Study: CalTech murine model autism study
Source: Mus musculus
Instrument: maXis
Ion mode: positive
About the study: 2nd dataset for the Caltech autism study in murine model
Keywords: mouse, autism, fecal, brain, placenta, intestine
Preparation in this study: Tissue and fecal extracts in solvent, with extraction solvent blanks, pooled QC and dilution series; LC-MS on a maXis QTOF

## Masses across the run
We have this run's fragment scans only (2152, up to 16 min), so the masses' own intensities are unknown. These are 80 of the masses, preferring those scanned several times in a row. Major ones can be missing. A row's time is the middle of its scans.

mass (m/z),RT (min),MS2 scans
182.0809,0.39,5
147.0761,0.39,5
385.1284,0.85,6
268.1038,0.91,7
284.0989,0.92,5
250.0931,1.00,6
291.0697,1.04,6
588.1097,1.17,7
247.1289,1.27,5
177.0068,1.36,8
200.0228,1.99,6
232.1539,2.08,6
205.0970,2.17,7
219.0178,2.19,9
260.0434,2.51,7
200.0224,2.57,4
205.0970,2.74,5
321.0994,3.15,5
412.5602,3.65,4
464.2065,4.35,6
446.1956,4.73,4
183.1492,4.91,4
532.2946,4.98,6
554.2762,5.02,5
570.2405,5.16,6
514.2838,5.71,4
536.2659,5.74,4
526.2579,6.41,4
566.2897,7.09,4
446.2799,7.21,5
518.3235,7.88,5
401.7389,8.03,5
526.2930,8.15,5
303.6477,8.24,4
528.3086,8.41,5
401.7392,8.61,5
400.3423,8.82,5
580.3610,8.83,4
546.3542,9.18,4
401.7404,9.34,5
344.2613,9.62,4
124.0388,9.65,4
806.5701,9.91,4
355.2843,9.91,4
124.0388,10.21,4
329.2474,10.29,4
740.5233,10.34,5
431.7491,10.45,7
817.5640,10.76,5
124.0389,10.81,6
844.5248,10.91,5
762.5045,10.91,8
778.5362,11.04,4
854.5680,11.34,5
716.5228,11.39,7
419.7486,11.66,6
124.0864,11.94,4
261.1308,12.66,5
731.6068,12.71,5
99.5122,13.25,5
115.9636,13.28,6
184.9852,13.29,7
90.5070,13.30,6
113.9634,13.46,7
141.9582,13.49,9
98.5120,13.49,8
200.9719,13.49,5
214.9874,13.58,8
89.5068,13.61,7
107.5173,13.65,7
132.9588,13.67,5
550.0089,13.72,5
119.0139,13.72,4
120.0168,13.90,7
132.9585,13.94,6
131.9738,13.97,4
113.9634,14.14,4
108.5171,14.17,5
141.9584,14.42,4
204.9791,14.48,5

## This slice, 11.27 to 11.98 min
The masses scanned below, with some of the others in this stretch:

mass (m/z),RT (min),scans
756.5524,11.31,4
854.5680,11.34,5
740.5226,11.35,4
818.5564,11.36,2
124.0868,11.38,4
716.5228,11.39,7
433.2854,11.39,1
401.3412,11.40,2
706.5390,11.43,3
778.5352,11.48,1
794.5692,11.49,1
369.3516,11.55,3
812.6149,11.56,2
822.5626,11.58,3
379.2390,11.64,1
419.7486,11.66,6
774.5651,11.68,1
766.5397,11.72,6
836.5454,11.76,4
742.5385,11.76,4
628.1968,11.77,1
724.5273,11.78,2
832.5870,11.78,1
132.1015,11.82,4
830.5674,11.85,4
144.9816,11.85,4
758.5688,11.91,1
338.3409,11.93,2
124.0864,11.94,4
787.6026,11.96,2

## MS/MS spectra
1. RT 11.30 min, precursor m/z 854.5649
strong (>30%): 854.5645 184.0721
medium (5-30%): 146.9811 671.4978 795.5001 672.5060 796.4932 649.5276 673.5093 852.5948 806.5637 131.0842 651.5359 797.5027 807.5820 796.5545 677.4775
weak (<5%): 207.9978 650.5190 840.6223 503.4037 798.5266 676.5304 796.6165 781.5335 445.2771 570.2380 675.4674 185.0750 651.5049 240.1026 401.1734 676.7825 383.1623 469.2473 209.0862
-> Composition C48H82NNaO8P+; not identified further. Class: Glycerophospholipids.
Assigned peaks:
  854.5645 precursor
  797.5027 C45H75NaO8P+ loss of C3H7N
  781.5335 C45H77NNaO6P+•
  651.5359 C43H71O4+
  240.1026 C15H14NO2+
  207.9978 C3H8NNaO6P+
  146.9811 C2H5NaO4P+

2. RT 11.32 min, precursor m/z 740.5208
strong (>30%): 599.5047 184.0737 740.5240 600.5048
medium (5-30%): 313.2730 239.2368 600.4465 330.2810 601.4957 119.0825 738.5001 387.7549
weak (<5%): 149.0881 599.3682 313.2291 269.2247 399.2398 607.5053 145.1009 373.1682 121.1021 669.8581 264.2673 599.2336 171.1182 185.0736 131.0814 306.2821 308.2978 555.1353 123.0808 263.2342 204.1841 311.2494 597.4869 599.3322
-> Composition C41H75NO8P+; not identified further. Class: Glycerophospholipids.
Assigned peaks:
  740.5240 precursor
  601.4957 C35H70O5P+ loss of C6H5NO3
  599.5047 C39H67O4+ loss of C2H8NO4P
  599.3682 C32H56O8P+ loss of C9H19N
  313.2730 C19H37O3+
  269.2247 C20H29+
  239.2368 C16H31O+
  184.0737 C5H15NO4P+
  145.1009 C11H13+

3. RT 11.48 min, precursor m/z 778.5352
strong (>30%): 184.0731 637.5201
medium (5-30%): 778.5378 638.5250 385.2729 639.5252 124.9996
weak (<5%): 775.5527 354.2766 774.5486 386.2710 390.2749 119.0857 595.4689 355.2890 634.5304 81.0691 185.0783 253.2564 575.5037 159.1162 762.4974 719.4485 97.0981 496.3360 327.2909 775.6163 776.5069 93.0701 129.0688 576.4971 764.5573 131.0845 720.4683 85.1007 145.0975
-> Composition C44H77NO8P+; not identified further. Class: Glycerophospholipids.
Assigned peaks:
  778.5378 precursor
  637.5201 C42H69O4+ loss of C2H8NO4P
  184.0731 C5H15NO4P+
  124.9996 C2H6O4P+

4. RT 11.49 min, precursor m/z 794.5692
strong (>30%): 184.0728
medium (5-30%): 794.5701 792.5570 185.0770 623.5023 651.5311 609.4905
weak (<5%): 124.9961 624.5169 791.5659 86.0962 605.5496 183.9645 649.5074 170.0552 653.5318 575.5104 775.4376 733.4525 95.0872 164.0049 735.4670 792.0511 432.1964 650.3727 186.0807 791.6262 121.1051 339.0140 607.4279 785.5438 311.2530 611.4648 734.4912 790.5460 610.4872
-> Composition C45H81NO8P+; not identified further. Class: Glycerophospholipids.
Assigned peaks:
  794.5701 precursor
  184.0728 C5H15NO4P+

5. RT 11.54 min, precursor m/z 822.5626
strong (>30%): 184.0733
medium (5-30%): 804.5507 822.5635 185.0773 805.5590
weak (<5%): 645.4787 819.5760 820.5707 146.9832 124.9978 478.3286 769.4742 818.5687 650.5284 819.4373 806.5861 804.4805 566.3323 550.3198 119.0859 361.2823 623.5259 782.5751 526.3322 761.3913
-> Probably PC 38:6;O, C46H80NO9P, as [M+H]+.
Assigned peaks:
  822.5635 precursor
  804.5507 C46H79NO8P+ loss of H2O
  184.0733 C5H15NO4P+

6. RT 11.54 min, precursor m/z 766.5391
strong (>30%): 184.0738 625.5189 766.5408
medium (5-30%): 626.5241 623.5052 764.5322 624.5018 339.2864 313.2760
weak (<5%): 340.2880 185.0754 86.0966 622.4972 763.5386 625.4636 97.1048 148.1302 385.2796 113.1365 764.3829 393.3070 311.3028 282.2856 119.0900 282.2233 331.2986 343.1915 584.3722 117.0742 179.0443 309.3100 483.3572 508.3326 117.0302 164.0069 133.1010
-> Composition C43H77NO8P+; not identified further. Class: Glycerophospholipids. A better scan would help confirm this.
Assigned peaks:
  766.5408 precursor
  626.5241 C37H73NO4P+ loss of C6H4O4
  625.5189 C41H69O4+ loss of C2H8NO4P
  623.5052 C41H67O4+
  184.0738 C5H15NO4P+

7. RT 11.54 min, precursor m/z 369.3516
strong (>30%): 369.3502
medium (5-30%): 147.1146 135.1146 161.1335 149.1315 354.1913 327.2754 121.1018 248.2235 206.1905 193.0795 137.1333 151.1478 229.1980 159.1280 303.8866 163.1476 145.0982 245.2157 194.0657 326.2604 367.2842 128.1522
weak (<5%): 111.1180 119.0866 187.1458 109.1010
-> Tentative composition C27H45+.

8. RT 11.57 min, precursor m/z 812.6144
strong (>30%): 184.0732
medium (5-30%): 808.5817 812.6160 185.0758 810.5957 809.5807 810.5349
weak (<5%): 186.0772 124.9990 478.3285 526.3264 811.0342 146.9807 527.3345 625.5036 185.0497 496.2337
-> Lipid: PC 38:3 (C46H86NO8P, [M+H]+).
Assigned peaks:
  812.6160 precursor
  184.0732 C5H15NO4P+
  124.9990 C2H6O4P+

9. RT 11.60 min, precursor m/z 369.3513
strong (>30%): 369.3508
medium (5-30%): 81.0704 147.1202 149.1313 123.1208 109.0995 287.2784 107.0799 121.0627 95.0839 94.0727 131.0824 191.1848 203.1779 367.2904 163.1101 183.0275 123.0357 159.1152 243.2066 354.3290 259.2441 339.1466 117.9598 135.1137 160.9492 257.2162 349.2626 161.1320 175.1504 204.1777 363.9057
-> Composition C27H45+; not identified further.

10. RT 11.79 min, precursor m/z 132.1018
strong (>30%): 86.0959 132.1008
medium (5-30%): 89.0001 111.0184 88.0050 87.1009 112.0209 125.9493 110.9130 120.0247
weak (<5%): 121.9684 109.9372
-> [M+H]+ of C6H13NO2; a weak lead is Leucine, CC(C)CC(N)C(=O)O or something close to it. Class: Carboxylic acids and derivatives. A better scan would help confirm this.
Assigned peaks:
  132.1008 precursor
  86.0959 C5H12N+ loss of CH2O2

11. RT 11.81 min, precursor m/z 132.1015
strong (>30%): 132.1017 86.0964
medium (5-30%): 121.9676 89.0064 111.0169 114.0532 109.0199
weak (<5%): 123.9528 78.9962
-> [M+H]+ of C6H13NO2; a weak lead is Leucine, CC(C)CC(N)C(=O)O or something close to it. Class: Carboxylic acids and derivatives. A better scan would help confirm this.
Assigned peaks:
  132.1017 precursor
  86.0964 C5H12N+ loss of CH2O2

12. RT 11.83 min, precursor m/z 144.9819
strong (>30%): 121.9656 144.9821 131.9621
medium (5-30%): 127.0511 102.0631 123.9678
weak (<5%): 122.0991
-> Reads as inorganic or metal-containing ion.

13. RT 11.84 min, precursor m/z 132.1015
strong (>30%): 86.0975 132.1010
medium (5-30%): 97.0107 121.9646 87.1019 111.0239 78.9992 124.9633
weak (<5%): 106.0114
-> Composition C6H14NO2+; not identified further. A better scan would help confirm this.

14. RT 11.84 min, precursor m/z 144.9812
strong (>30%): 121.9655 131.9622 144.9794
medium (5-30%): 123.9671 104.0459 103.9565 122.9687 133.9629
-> Reads as inorganic or metal-containing ion.

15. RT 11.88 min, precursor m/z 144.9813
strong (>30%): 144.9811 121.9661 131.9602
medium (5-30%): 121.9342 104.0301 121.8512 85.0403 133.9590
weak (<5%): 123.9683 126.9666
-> Reads as inorganic or metal-containing ion.

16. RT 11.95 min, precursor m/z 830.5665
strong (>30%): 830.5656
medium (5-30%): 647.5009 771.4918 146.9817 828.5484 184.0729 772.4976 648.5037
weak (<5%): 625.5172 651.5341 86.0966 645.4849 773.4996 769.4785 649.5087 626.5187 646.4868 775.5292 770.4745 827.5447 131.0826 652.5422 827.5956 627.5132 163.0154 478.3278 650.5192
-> Lipid PC 38:5 (C46H82NO8P, [M+Na]+); chains and positions are not fixed.
Assigned peaks:
  830.5656 precursor
  775.5292 C45H76O8P+
  771.4918 C43H73NaO8P+ loss of C3H9N
  146.9817 C2H5NaO4P+
  86.0966 C5H12N+

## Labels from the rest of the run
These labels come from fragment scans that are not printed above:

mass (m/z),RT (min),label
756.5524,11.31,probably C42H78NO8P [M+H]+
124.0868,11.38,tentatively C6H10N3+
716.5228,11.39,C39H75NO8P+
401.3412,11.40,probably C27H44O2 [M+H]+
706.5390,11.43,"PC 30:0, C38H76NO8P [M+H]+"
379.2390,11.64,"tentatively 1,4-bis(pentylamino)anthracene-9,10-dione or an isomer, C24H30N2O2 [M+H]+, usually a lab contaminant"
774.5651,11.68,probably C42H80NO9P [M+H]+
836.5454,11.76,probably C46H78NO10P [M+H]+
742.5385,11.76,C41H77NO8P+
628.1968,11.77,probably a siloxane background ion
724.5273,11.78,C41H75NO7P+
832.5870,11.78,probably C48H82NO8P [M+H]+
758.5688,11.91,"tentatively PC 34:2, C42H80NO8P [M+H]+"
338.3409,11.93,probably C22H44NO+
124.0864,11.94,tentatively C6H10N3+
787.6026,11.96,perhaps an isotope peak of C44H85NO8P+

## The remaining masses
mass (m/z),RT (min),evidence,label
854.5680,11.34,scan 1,C48H82NNaO8P+
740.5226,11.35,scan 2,C41H75NO8P+
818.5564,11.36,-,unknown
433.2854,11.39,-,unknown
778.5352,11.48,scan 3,C44H77NO8P+
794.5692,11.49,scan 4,C45H81NO8P+
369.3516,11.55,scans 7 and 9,tentatively C27H45+
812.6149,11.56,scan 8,"PC 38:3, C46H86NO8P [M+H]+"
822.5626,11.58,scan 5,"likely PC 38:6;O, C46H80NO9P [M+H]+"
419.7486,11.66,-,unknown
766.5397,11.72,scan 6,probably C43H77NO8P+
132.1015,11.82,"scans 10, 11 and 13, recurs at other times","tentatively Leucine or an isomer, C6H13NO2 [M+H]+ (perhaps background, or a peak's tail)"
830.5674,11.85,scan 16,"PC 38:5, C46H82NO8P [M+Na]+"
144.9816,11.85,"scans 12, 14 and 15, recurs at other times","probably an inorganic or metal-containing ion (perhaps background, or a peak's tail)"